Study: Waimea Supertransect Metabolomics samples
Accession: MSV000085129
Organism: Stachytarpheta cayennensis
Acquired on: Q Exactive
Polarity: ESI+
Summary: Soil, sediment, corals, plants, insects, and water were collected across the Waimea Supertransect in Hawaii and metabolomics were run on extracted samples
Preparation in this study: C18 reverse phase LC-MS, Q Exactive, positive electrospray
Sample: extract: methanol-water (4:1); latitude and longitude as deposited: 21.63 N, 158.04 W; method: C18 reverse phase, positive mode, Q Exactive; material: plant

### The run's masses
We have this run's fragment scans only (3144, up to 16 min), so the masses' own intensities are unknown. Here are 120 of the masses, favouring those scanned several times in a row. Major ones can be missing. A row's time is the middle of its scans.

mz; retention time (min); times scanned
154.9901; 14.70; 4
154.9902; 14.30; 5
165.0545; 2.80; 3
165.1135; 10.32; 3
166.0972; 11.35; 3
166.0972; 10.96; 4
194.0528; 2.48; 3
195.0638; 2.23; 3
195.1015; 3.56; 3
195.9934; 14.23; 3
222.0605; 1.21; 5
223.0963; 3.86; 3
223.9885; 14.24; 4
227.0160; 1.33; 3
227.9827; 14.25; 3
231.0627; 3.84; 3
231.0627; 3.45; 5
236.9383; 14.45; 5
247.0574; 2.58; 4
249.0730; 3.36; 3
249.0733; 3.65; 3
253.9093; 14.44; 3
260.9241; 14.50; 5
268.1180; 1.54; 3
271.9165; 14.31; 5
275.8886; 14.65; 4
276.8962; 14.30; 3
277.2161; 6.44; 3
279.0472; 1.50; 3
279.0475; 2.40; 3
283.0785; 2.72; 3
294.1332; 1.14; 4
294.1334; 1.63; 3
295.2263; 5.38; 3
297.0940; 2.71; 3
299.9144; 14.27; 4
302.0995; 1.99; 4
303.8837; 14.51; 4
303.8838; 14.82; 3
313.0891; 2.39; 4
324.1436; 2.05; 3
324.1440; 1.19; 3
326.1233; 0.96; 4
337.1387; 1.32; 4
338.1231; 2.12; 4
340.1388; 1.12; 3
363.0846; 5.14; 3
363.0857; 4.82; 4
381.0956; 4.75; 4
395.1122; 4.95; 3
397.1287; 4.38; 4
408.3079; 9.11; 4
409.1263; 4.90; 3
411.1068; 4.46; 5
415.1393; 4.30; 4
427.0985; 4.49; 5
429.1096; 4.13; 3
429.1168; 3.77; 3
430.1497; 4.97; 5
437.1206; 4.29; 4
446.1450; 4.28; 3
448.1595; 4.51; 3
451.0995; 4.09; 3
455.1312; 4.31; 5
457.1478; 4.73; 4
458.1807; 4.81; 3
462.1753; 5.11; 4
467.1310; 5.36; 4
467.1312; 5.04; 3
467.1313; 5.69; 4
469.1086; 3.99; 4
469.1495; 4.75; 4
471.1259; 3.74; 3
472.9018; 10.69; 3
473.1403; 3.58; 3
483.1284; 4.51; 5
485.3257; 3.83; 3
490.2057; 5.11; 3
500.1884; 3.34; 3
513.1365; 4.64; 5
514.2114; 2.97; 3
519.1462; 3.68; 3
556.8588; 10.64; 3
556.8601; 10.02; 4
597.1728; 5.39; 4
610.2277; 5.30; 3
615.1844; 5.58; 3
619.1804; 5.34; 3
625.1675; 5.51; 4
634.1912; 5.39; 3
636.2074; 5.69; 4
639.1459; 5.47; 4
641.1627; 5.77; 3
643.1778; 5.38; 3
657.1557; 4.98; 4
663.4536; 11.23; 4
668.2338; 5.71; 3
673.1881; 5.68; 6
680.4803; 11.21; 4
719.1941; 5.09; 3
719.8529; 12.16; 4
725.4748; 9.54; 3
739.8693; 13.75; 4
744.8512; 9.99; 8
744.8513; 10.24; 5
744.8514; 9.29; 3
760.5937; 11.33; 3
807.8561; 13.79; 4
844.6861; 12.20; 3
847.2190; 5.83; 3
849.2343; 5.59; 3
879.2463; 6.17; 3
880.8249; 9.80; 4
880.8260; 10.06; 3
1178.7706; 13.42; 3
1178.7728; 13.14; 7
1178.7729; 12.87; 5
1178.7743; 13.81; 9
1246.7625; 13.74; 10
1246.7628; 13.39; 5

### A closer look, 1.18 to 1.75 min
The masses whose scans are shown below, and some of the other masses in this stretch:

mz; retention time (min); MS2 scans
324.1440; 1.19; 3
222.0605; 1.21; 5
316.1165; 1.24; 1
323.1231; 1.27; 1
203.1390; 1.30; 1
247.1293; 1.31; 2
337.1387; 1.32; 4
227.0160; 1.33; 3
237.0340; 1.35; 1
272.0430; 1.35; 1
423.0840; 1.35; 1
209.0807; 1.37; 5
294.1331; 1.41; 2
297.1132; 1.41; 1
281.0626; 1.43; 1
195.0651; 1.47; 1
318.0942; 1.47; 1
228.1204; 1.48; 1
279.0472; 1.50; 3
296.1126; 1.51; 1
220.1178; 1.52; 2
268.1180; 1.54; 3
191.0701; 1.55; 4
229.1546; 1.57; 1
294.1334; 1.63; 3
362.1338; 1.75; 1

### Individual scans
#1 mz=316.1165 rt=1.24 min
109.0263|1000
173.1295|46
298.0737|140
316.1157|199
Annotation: Best ion formula, uncertain: C15H19NNaO5+. This ion alone may not settle the call.
Peak formulas, by exact mass:
  m/z 109.0263 C4H6NaO2+
  m/z 316.1157 C15H19NNaO5+ precursor

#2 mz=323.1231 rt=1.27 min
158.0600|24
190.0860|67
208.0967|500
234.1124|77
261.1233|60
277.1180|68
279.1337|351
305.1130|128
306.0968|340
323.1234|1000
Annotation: C15H19N2O6+; most likely C15H18N2O6 as [M+H]+. No structure assigned. Likely class: Carboxylic acids and derivatives.
Peak formulas, by exact mass:
  m/z 158.0600 C10H8NO+
  m/z 190.0860 C11H12NO2+
  m/z 208.0967 C11H14NO3+
  m/z 234.1124 C13H16NO3+ (C2H3NO3 lost)
  m/z 261.1233 C14H17N2O3+ (CH2O3 lost)
  m/z 277.1180 C14H17N2O4+ (CH2O2 lost)
  m/z 279.1337 C14H19N2O4+ (CO2 lost)
  m/z 305.1130 C15H17N2O5+ (H2O lost)
  m/z 306.0968 C15H16NO6+ (NH3 lost)
  m/z 323.1234 C15H19N2O6+ precursor

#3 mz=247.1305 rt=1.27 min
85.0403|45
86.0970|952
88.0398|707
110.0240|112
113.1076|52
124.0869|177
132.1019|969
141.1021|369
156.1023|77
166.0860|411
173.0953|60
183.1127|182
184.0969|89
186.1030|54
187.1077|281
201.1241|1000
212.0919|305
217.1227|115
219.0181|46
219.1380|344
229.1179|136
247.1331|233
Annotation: By mass alone: 156.1023 C8H14NO2+, 141.1021 C7H13N2O+, 132.1019 C6H14NO2+, 124.0869 C6H10N3+, 113.1076 C6H13N2+, 88.0398 C3H6NO2+, 86.0970 C5H12N+. No formula scored well. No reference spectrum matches.

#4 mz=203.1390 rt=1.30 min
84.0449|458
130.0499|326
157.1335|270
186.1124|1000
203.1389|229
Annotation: C9H19N2O3+; most likely C9H18N2O3 as [M+H]+. No structure assigned. Likely class: Carboxylic acids and derivatives.
Peak formulas, by exact mass:
  m/z 84.0449 C4H6NO+
  m/z 130.0499 C5H8NO3+ (C4H11N lost)
  m/z 157.1335 C8H17N2O+ (CH2O2 lost)
  m/z 186.1124 C9H16NO3+ (NH3 lost)
  m/z 203.1389 C9H19N2O3+ precursor

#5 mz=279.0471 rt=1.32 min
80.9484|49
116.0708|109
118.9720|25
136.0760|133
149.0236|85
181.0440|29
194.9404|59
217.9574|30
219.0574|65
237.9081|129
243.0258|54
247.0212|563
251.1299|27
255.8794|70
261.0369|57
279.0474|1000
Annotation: Best ion formula, uncertain: C11H12NaO7+. This ion alone may not settle the call.
Peak formulas, by exact mass:
  m/z 149.0236 C8H5O3+
  m/z 247.0212 C10H8NaO6+ (CH4O lost)
  m/z 261.0369 C11H10NaO6+ (H2O lost)
  m/z 279.0474 C11H12NaO7+ precursor

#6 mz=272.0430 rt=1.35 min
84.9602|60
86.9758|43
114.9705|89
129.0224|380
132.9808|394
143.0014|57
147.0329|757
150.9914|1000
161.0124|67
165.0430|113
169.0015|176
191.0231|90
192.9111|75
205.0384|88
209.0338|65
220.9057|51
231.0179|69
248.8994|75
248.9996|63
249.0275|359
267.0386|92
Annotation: Reads as calcium adduct ion (CaC9H14NO6+).

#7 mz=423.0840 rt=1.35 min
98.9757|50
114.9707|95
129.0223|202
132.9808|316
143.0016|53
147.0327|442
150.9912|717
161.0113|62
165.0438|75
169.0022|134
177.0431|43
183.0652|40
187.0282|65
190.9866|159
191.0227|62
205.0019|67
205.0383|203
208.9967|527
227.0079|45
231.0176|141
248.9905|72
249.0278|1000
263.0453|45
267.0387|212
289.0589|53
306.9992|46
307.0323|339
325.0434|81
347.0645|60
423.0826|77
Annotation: Reads as calcium adduct ion (CaC14H23O12+).

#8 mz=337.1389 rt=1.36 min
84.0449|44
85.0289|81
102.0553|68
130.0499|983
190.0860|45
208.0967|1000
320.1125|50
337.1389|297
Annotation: Best ion formula, uncertain: C16H21N2O6+. Likely class: Carboxylic acids and derivatives.
Peak formulas, by exact mass:
  m/z 84.0449 C4H6NO+
  m/z 85.0289 C4H5O2+
  m/z 102.0553 C4H8NO2+
  m/z 130.0499 C5H8NO3+
  m/z 190.0860 C11H12NO2+
  m/z 208.0967 C11H14NO3+
  m/z 320.1125 C16H18NO6+ (NH3 lost)
  m/z 337.1389 C16H21N2O6+ precursor

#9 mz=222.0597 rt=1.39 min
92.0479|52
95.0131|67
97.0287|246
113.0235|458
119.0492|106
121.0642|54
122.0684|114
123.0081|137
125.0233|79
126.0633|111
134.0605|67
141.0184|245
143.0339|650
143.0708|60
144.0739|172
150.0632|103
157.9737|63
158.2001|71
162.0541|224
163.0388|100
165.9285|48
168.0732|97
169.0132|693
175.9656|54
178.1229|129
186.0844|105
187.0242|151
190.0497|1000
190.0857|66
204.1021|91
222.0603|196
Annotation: C7H12NO7+; most likely C7H8O7 as [M+NH4]+. No structure assigned. This scan alone may not settle the call.
Peak formulas, by exact mass:
  m/z 95.0131 C5H3O2+
  m/z 97.0287 C5H5O2+
  m/z 113.0235 C5H5O3+
  m/z 125.0233 C6H5O3+
  m/z 141.0184 C6H5O4+
  m/z 143.0339 C6H7O4+ (CH5NO3 lost)
  m/z 169.0132 C7H5O5+ (2 H2O + NH3 lost)
  m/z 187.0242 C7H7O6+ (H2O + NH3 lost)
  m/z 222.0603 C7H12NO7+ precursor

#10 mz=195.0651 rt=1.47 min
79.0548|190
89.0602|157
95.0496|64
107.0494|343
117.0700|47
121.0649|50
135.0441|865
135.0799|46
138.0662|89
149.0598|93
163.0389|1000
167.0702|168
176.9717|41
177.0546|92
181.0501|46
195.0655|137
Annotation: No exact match. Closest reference: Vanylglycol, COc1cc(C(O)CO)ccc1O ([M+H-H2O]+ 167.0703), shifted by +27.9949 (+CO). Ion formula C10H11O4+. The formula is firmer than the structure.
Peak formulas, by exact mass:
  m/z 79.0548 C6H7+
  m/z 95.0496 C6H7O+
  m/z 107.0494 C7H7O+ (C3H4O3 lost)
  m/z 121.0649 C8H9O+ (C2H2O3 lost)
  m/z 135.0441 C8H7O2+ (C2H4O2 lost)
  m/z 149.0598 C9H9O2+ (CH2O2 lost)
  m/z 163.0389 C9H7O3+ (CH4O lost)
  m/z 167.0702 C9H11O3+ (CO lost)
  m/z 177.0546 C10H9O3+ (H2O lost)
  m/z 181.0501 C9H9O4+ (CH2 lost)
  m/z 195.0655 C10H11O4+ precursor

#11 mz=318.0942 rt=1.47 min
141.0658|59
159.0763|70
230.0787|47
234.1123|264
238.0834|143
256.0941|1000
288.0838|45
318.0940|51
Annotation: Ion formula C14H17NNaO6+; adduct and structure open. This ion alone may not settle the call.
Peak formulas, by exact mass:
  m/z 230.0787 C11H13NNaO3+ (C3H4O3 lost)
  m/z 234.1123 C13H16NO3+ (CHNaO3 lost)
  m/z 238.0834 C13H13NNaO2+ (CH4O4 lost)
  m/z 256.0941 C13H15NNaO3+ (CH2O3 lost)
  m/z 288.0838 C13H15NNaO5+ (CH2O lost)
  m/z 318.0940 C14H17NNaO6+ precursor

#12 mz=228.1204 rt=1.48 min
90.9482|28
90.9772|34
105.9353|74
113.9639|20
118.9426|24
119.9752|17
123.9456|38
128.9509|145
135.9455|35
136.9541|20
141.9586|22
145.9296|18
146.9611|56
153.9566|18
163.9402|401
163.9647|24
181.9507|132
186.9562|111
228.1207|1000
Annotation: Likely inorganic or metal-containing ion.

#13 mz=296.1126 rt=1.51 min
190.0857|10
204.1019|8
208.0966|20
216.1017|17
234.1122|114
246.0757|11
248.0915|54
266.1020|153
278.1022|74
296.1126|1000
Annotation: C14H18NO6+; most likely C14H17NO6 as [M+H]+. No structure assigned.
Peak formulas, by exact mass:
  m/z 190.0857 C11H12NO2+
  m/z 204.1019 C12H14NO2+ (C2H4O4 lost)
  m/z 208.0966 C11H14NO3+ (C3H4O3 lost)
  m/z 216.1017 C13H14NO2+ (CH4O4 lost)
  m/z 234.1122 C13H16NO3+ (CH2O3 lost)
  m/z 246.0757 C13H12NO4+
  m/z 248.0915 C13H14NO4+ (CH4O2 lost)
  m/z 266.1020 C13H16NO5+ (CH2O lost)
  m/z 278.1022 C14H16NO5+ (H2O lost)
  m/z 296.1126 C14H18NO6+ precursor

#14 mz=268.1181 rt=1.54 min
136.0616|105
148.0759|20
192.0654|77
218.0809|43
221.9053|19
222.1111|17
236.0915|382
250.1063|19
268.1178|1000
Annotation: C13H18NO5+; most likely C13H17NO5 as [M+H]+. No structure assigned.
Peak formulas, by exact mass:
  m/z 136.0616 C4H10NO4+
  m/z 148.0759 C9H10NO+
  m/z 192.0654 C10H10NO3+ (C3H8O2 lost)
  m/z 218.0809 C12H12NO3+
  m/z 236.0915 C12H14NO4+ (CH4O lost)
  m/z 268.1178 C13H18NO5+ precursor
Structure candidates for C13H17NO5 [M+H]+, most likely first:
  Dimethachlor Metabolite SYN 530561, COCCN(C(=O)CO)c1c(C)cccc1C(=O)O, p=43%
  COCCCN1CC23C=CC(O2)C(C(=O)O)C3C1=O, p=7%
  COC(=O)C1=CN(CCO)C(=O)C2C(CO)=CCC12, p=6%
  other, p=44%

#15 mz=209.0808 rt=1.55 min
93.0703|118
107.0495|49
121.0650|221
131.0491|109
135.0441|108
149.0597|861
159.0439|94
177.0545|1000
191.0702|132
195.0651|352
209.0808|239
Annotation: Ion formula C11H13O4+; adduct and structure open.
Peak formulas, by exact mass:
  m/z 93.0703 C7H9+
  m/z 107.0495 C7H7O+
  m/z 121.0650 C8H9O+ (C3H4O3 lost)
  m/z 131.0491 C9H7O+ (C2H6O3 lost)
  m/z 135.0441 C8H7O2+ (C3H6O2 lost)
  m/z 149.0597 C9H9O2+ (C2H4O2 lost)
  m/z 159.0439 C10H7O2+
  m/z 177.0545 C10H9O3+ (CH4O lost)
  m/z 191.0702 C11H11O3+ (H2O lost)
  m/z 195.0651 C10H11O4+ (CH2 lost)
  m/z 209.0808 C11H13O4+ precursor

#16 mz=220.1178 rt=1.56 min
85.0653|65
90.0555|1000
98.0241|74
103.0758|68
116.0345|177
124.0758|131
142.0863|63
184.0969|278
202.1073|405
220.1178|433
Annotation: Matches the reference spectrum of pantothenic acid. Formula C9H17NO5, ion [M+H]+, structure C(=O)(NCCC(=O)O)C(O)C(C)(C)CO. No standard was run, so an isomer is possible. Compound class: Organic oxygen compounds / Organooxygen compounds.
Peak formulas, by exact mass:
  m/z 85.0653 C5H9O+
  m/z 90.0555 C3H8NO2+
  m/z 98.0241 C4H4NO2+
  m/z 103.0758 C5H11O2+ (*C(O)C(C)(C)CO)
  m/z 116.0345 C4H6NO3+ (*C(=O)NCCC(=O)O)
  m/z 124.0758 C7H10NO+
  m/z 142.0863 C7H12NO2+ (C2H6O3 lost)
  m/z 184.0969 C9H14NO3+ (2 H2O lost)
  m/z 202.1073 C9H16NO4+ (H2O lost)
  m/z 220.1178 C9H18NO5+ precursor

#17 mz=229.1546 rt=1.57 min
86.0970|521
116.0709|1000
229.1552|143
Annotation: C11H21N2O3+; most likely C11H20N2O3 as [M+H]+. No structure assigned. Likely class: Carboxylic acids and derivatives.
Peak formulas, by exact mass:
  m/z 86.0970 C5H12N+
  m/z 116.0709 C5H10NO2+
  m/z 229.1552 C11H21N2O3+ precursor
Structure candidates for C11H20N2O3 [M+H]+, most likely first:
  H-Ile-Pro-OH, CCC(C)C(N)C(=O)N1CCCC1C(=O)O, p=18%
  Leucylproline, CC(C)CC(N)C(=O)N1CCCC1C(=O)O, p=14%
  other, p=68%

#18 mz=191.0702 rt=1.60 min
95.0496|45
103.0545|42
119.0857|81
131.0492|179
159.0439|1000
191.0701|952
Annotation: Ion formula C11H11O3+; adduct and structure open.
Peak formulas, by exact mass:
  m/z 95.0496 C6H7O+ (C5H4O2 lost)
  m/z 103.0545 C8H7+ (C3H4O3 lost)
  m/z 119.0857 C9H11+ (C2O3 lost)
  m/z 131.0492 C9H7O+ (C2H4O2 lost)
  m/z 159.0439 C10H7O2+ (CH4O lost)
  m/z 191.0701 C11H11O3+ precursor

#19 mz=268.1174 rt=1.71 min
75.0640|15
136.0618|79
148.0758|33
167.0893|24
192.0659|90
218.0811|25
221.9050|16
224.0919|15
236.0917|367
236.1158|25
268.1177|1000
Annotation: C13H18NO5+; most likely C13H17NO5 as [M+H]+. No structure assigned.
Peak formulas, by exact mass:
  m/z 148.0758 C9H10NO+
  m/z 192.0659 C10H10NO3+ (C3H8O2 lost)
  m/z 218.0811 C12H12NO3+
  m/z 224.0919 C11H14NO4+ (C2H4O lost)
  m/z 236.0917 C12H14NO4+ (CH4O lost)
  m/z 268.1177 C13H18NO5+ precursor
Structure candidates for C13H17NO5 [M+H]+, most likely first:
  Dimethachlor Metabolite SYN 530561, COCCN(C(=O)CO)c1c(C)cccc1C(=O)O, p=43%
  COCCCN1CC23C=CC(O2)C(C(=O)O)C3C1=O, p=7%
  COC(=O)C1=CN(CCO)C(=O)C2C(CO)=CCC12, p=6%
  other, p=44%

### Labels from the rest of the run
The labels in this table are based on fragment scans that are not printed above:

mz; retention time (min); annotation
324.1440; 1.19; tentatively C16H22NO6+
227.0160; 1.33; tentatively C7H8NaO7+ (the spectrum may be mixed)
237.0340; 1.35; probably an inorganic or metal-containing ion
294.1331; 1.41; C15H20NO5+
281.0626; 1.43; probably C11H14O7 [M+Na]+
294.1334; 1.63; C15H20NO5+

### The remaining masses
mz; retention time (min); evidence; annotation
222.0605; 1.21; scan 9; probably C7H8O7 [M+NH4]+
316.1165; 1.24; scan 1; tentatively C15H19NNaO5+
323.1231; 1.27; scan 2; probably C15H18N2O6 [M+H]+
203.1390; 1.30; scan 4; probably C9H18N2O3 [M+H]+
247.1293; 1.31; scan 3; no label
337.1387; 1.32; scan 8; tentatively C16H21N2O6+
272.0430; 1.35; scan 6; probably a calcium adduct ion
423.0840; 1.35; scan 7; probably a calcium adduct ion
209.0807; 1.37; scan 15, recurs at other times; C11H13O4+ (perhaps background, or a peak's tail)
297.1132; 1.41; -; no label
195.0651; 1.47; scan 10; C10H11O4+
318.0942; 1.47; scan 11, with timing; probably [M+Na]+ of the molecule that gives 296.1126 (C14H17NO6)
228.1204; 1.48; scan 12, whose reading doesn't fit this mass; no label
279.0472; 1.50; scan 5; tentatively C11H12NaO7+
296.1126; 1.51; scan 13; probably C14H17NO6 [M+H]+
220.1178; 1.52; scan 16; putatively pantothenic acid, C9H17NO5 [M+H]+
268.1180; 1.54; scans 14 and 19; probably C13H17NO5 [M+H]+
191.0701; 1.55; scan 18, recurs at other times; C11H11O3+ (perhaps background, or a peak's tail)
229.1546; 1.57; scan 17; probably C11H20N2O3 [M+H]+
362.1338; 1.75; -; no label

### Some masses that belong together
- At 1.51 min, 2 masses probably come from one molecule, C14H17NO6: 296.1126 [M+H]+ and 318.0942 [M+Na]+.